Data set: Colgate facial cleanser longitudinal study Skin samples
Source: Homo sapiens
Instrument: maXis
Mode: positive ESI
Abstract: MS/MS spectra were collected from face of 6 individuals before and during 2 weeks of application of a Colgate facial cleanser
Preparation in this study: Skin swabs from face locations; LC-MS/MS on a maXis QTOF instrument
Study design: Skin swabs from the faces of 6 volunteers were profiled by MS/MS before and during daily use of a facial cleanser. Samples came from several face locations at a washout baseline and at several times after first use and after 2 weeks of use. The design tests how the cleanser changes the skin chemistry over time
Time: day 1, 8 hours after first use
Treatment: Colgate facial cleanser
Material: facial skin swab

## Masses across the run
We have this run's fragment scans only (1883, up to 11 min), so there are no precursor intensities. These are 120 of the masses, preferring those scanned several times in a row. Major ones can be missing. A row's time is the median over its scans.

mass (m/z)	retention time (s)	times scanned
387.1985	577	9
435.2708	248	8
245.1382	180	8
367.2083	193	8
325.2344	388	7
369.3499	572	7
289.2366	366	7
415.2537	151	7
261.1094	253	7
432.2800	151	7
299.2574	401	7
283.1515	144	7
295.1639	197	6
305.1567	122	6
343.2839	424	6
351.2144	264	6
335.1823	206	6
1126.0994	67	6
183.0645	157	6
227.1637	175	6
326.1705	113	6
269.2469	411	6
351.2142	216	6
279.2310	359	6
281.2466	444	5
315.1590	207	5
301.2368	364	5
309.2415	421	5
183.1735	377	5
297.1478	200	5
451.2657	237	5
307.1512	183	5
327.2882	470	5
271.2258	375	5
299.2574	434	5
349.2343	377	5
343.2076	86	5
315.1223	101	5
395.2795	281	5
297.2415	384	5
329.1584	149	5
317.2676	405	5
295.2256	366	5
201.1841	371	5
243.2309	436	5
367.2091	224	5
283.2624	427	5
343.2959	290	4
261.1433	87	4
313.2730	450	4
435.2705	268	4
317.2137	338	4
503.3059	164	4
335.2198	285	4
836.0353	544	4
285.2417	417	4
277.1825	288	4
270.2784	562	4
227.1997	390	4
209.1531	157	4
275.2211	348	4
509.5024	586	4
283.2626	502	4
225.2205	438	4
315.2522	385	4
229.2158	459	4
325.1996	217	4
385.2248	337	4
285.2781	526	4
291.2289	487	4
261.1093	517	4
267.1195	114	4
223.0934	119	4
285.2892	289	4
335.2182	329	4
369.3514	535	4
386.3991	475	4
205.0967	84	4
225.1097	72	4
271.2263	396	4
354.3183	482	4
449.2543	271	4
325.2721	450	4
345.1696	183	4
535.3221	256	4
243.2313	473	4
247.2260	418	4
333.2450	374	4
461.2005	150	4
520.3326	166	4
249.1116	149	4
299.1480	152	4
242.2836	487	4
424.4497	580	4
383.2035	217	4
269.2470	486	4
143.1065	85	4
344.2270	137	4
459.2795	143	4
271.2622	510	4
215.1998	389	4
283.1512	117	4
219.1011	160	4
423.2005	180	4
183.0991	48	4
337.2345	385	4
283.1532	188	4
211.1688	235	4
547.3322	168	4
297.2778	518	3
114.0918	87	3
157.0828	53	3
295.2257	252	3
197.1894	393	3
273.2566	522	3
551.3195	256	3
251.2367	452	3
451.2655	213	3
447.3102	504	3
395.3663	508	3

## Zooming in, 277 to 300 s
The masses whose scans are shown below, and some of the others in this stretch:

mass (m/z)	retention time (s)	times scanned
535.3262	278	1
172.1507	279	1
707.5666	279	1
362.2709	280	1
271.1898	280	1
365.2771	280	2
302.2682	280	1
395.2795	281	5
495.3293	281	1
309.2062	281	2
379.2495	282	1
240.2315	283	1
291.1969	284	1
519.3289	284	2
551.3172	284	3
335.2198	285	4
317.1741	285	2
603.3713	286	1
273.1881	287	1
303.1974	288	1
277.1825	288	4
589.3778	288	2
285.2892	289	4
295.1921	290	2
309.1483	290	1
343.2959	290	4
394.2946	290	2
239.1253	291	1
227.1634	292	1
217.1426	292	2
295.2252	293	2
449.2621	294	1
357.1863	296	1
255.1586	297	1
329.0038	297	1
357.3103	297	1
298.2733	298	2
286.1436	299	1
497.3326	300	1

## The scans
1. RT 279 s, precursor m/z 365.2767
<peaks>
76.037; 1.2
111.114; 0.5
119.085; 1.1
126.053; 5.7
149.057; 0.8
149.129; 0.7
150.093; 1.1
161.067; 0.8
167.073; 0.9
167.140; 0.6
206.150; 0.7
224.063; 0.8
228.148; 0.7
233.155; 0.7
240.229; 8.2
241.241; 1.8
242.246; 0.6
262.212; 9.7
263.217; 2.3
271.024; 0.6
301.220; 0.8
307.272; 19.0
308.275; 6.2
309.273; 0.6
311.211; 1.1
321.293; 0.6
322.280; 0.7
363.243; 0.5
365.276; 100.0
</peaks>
Likely Lauramidopropyl betaine, CCCCCCCCCCCC(=O)NCCC[N+](C)(C)CC(=O)[O-] or a close isomer (C19H38N2O3, [M+Na]+). Confidence 0.89.
Annotated peaks: m/z 365.276 C19H38N2NaO3+ precursor | m/z 262.212 C15H29NNaO+ | m/z 149.057 C7H10NaO2+ | m/z 126.053 C4H9NNaO2+ | m/z 119.085 C9H11+

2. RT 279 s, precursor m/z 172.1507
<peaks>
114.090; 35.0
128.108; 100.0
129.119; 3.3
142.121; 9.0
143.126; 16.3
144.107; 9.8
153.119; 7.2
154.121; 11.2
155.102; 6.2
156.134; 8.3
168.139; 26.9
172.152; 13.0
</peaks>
No formula scored well. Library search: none.

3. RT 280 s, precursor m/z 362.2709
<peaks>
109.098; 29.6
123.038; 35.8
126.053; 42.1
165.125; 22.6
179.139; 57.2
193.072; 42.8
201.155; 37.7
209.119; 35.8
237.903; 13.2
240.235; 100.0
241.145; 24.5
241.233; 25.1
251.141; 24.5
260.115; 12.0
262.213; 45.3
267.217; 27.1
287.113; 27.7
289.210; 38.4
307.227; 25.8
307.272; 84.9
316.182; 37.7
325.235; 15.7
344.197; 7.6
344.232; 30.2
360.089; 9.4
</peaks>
Best ion formula, uncertain: C22H36NO3+. A better scan would help confirm this. Some main peaks are unassigned, so the spectrum may be mixed.

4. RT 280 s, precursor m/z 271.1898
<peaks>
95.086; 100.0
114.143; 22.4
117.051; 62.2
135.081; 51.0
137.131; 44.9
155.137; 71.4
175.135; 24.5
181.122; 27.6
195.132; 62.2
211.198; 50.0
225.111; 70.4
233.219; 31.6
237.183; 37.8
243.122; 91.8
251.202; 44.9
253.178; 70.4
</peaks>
Neutral losses: H2O to 253.178. Fragments with one fitting formula: 95.086 C7H11+. No formula scored well. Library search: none.

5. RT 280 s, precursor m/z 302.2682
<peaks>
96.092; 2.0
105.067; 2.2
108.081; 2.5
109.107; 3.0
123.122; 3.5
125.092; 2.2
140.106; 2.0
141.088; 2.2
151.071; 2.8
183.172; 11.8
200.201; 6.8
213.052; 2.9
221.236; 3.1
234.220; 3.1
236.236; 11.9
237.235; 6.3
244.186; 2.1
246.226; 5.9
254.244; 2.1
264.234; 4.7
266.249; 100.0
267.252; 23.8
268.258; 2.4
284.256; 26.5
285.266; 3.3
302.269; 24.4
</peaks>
Best ion formula, uncertain: C17H36NO3+. A better scan would help confirm this. Confidence 0.77.
Chance of each structure for C17H35NO3 [M+H]+: 0.10 2-dodecyl-5-(hydroxymethyl)pyrrolidine-3,4-diol, CCCCCCCCCCCCC1NC(CO)C(O)C1O | 0.05 2-(hydroxymethyl)-6-undecylpiperidine-3,4-diol, CCCCCCCCCCCC1CC(O)C(O)C(CO)N1 | 0.03 2-(1-hydroxytridecyl)pyrrolidine-3,4-diol, CCCCCCCCCCCCC(O)C1NCC(O)C1O | 0.82 not listed
Annotated peaks: m/z 302.269 C17H36NO3+ precursor | m/z 284.256 C17H34NO2+ (loss of H2O) | m/z 266.249 C17H32NO+ (loss of 2 H2O) | m/z 236.236 C16H30N+ | m/z 200.201 C12H26NO+

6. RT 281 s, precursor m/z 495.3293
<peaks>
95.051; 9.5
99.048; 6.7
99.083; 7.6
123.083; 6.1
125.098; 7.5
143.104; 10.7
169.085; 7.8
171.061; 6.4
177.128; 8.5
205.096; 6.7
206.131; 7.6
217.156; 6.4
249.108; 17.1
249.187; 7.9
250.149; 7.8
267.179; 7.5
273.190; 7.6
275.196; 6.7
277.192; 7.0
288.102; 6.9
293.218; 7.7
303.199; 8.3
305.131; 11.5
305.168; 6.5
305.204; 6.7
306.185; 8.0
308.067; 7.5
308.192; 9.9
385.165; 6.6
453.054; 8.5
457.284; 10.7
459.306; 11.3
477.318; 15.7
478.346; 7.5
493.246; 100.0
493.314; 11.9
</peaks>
Best ion formula, uncertain: C28H47O7+. A better scan would help confirm this. Some main peaks are unassigned, so the spectrum may be mixed.

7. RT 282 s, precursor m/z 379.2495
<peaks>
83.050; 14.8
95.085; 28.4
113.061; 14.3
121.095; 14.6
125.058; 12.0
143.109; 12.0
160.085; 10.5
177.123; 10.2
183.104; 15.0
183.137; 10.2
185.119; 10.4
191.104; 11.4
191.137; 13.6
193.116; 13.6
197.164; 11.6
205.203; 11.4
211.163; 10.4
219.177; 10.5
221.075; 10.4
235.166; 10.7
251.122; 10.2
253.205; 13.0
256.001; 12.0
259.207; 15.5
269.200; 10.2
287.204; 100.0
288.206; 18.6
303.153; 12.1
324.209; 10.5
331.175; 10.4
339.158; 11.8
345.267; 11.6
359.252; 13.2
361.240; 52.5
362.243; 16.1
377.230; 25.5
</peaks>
Best ion formula, uncertain: C22H35O5+. A better scan would help confirm this. Some main peaks are unassigned, so the spectrum may be mixed.

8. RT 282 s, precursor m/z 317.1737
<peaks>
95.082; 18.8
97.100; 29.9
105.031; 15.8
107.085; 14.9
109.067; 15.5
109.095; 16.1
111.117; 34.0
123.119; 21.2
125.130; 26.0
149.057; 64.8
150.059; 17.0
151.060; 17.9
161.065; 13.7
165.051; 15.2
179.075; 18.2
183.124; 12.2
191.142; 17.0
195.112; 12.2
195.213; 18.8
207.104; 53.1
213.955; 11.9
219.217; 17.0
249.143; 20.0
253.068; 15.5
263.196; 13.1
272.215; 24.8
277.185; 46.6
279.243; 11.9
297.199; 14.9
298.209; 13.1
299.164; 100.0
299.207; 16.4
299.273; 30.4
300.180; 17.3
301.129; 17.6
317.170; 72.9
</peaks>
Neutral losses: H2O to 299.164. Fragments with one fitting formula: 111.117 C8H15+, 107.085 C8H11+, 97.100 C7H13+. No formula scored well. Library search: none.

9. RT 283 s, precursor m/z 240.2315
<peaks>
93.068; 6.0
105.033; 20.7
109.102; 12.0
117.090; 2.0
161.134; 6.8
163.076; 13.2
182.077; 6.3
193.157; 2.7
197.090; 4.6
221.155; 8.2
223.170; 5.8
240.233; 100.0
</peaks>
Best ion formula, uncertain: C15H30NO+. May be an in-source fragment.

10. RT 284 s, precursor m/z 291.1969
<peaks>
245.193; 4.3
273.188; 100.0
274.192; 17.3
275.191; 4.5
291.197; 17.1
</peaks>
Ion C15H31O3S+, likely [M+H]+ of C15H30O3S; structure open. Confidence 0.78.
Annotated peaks: m/z 291.197 C15H31O3S+ precursor | m/z 273.188 C15H29O2S+ (loss of H2O) | m/z 245.193 C14H29OS+ (loss of CH2O2)

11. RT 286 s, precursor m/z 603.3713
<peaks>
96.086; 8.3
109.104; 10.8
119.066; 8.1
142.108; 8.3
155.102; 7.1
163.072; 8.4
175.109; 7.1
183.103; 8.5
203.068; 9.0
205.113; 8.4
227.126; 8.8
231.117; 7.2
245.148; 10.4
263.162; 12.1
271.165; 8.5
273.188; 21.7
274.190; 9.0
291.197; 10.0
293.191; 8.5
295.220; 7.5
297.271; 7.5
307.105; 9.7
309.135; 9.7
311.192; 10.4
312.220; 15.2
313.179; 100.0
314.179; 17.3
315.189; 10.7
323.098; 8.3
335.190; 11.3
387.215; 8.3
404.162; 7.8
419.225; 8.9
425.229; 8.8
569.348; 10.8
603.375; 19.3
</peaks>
Comes out with scan 10, and together they fit one molecule, C15H30O3S, as [M+H]+ there and [2M+Na]+ here. That would make the ion C30H60NaO6S2+.
Annotated peaks: m/z 603.375 C30H60NaO6S2+ precursor | m/z 387.215 C18H36NaO5S+ | m/z 335.190 C16H31O5S+ | m/z 323.098 C13H23O5S2+ | m/z 273.188 C15H29O2S+

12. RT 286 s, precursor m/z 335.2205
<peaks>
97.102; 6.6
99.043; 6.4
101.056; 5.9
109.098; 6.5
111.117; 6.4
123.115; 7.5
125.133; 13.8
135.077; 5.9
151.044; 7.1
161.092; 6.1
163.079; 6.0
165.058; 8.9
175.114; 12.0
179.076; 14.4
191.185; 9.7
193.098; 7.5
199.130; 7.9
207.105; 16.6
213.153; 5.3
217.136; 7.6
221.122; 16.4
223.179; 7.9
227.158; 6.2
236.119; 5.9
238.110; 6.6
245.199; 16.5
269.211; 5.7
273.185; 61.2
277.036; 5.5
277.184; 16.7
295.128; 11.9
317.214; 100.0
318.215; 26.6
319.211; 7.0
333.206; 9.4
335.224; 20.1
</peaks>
Best ion formula, uncertain: C20H31O4+.

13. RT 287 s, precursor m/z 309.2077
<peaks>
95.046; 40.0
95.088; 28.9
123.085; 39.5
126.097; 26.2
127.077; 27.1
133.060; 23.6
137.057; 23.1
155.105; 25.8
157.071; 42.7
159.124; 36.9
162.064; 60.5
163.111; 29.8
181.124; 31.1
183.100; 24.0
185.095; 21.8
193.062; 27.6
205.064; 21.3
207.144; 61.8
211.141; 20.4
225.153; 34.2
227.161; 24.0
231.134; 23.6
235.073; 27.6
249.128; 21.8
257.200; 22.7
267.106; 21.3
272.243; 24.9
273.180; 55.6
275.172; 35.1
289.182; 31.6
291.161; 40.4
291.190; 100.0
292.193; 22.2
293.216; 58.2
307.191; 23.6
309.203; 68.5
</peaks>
Best ion formula, uncertain: C18H29O4+. A better scan would help confirm this. Some main peaks are unassigned, so the spectrum may be mixed.

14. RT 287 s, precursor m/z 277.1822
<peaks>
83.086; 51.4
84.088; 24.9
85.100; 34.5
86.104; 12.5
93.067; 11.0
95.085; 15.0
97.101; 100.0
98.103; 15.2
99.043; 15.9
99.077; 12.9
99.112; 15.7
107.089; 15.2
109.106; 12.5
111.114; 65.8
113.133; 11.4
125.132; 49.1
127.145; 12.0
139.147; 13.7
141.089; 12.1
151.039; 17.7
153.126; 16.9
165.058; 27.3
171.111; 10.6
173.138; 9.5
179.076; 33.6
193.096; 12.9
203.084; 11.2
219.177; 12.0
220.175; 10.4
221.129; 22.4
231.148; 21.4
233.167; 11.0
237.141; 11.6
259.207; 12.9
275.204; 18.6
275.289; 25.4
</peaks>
Best ion formula, uncertain: C14H29O3S+. A better scan would help confirm this. Some main peaks are unassigned, so the spectrum may be mixed.

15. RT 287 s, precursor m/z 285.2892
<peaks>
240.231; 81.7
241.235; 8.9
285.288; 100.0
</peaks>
Likely N-[3-(Dimethylamino)propyl]dodecanamide, CCCCCCCCCCCC(=O)NCCCN(C)C or a close isomer (C17H36N2O, [M+H]+). Confidence 0.90.
Annotated peaks: m/z 285.288 C17H37N2O+ precursor | m/z 240.231 C15H30NO+ (loss of C2H7N)

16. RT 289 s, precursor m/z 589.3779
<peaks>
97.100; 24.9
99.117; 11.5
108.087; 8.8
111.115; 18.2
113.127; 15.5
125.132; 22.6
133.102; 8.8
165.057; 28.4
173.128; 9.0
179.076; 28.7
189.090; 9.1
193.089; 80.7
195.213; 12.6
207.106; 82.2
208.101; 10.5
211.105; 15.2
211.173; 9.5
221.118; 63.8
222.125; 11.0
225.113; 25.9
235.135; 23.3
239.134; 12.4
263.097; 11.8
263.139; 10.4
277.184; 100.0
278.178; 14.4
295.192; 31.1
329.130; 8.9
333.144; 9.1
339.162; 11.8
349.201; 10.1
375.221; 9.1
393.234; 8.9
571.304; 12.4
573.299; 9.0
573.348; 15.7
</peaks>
Ion formula C28H61O8S2+; adduct and structure open. Confidence 0.96.
Annotated peaks: m/z 573.348 C27H57O8S2+ (loss of CH4) | m/z 277.184 C14H29O3S+ | m/z 235.135 C11H23O3S+ | m/z 221.118 C13H17O3+ | m/z 193.089 C8H17O3S+ | m/z 189.090 C12H13O2+ | m/z 165.057 C6H13O3S+ | m/z 125.132 C9H17+ | m/z 99.117 C7H15+ | m/z 97.100 C7H13+

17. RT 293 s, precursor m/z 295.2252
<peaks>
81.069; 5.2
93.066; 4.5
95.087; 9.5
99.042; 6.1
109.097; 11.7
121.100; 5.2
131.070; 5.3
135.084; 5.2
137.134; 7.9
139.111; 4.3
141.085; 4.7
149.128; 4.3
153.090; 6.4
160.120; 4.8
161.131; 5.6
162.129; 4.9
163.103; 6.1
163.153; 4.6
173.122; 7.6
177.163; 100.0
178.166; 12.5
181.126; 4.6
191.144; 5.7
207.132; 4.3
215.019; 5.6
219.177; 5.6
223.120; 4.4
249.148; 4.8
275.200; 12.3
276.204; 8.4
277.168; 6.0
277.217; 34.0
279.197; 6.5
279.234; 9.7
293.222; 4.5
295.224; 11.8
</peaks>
Ion formula C18H31O3+; adduct and structure open. Confidence 0.98.
Annotated peaks: m/z 279.197 C17H27O3+ (loss of CH4) | m/z 277.217 C18H29O2+ (loss of H2O) | m/z 191.144 C13H19O+ | m/z 177.163 C13H21+ | m/z 161.131 C12H17+ | m/z 153.090 C9H13O2+ | m/z 139.111 C9H15O+ | m/z 131.070 C6H11O3+ | m/z 121.100 C9H13+ | m/z 81.069 C6H9+

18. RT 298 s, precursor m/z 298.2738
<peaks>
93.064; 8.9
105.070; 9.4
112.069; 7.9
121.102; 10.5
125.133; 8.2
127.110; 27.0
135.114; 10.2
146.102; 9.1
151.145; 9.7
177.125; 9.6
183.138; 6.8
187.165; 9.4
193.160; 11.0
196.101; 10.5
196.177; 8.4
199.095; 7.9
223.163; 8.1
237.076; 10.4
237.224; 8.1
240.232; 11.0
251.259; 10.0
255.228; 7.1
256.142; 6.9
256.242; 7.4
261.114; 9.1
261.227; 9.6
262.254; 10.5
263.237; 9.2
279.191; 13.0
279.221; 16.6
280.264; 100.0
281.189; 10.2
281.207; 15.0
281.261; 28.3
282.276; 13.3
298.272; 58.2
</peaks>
Ion formula C18H36NO2+; adduct and structure open. Confidence 0.97.
Annotated peaks: m/z 298.272 C18H36NO2+ precursor | m/z 280.264 C18H34NO+ (loss of H2O) | m/z 263.237 C18H31O+ (loss of H2O + NH3) | m/z 262.254 C18H32N+ (loss of 2 H2O) | m/z 240.232 C15H30NO+ (loss of C3H6O) | m/z 183.138 C11H19O2+ | m/z 127.110 C8H15O+ | m/z 125.133 C9H17+ | m/z 121.102 C9H13+ | m/z 105.070 C8H9+

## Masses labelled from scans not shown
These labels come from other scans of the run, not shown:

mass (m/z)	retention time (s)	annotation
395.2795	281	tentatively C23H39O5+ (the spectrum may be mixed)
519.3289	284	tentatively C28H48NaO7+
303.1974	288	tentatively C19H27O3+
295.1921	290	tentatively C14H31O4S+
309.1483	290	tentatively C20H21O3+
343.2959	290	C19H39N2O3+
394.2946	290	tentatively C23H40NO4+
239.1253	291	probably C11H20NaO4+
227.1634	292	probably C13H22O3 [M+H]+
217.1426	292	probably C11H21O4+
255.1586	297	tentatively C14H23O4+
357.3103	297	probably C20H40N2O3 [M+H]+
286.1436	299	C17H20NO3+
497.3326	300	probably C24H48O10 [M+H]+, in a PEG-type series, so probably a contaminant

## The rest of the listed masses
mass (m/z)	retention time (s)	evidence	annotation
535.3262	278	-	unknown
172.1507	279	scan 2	unknown
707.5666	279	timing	probably [2M+Na]+ of the molecule that gives 365.2771 (likely Lauramidopropyl betaine or an isomer), usually a lab contaminant
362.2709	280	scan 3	tentatively C22H36NO3+ (the spectrum may be mixed)
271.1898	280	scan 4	unknown
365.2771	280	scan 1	likely Lauramidopropyl betaine or an isomer, C19H38N2O3 [M+Na]+, usually a lab contaminant
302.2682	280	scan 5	tentatively C17H36NO3+
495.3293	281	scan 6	tentatively C28H47O7+ (the spectrum may be mixed)
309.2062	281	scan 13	tentatively C18H29O4+ (the spectrum may be mixed)
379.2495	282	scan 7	tentatively C22H35O5+ (the spectrum may be mixed)
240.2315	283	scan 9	tentatively C15H30NO+
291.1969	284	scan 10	probably C15H30O3S [M+H]+
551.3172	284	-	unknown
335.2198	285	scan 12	tentatively C20H31O4+
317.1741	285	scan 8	unknown
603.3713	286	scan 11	tentatively C30H60NaO6S2+
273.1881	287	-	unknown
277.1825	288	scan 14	tentatively C14H29O3S+ (the spectrum may be mixed)
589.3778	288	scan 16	C28H61O8S2+
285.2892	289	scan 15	likely N-[3-(Dimethylamino)propyl]dodecanamide or an isomer, C17H36N2O [M+H]+, usually a lab contaminant
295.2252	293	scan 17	C18H31O3+
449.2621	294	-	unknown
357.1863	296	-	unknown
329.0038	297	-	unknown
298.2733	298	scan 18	C18H36NO2+

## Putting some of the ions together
- At 280 s, 2 masses probably come from one molecule, likely Lauramidopropyl betaine or an isomer (C19H38N2O3), usually a lab contaminant: 365.2771 [M+Na]+ and 707.5666 [2M+Na]+.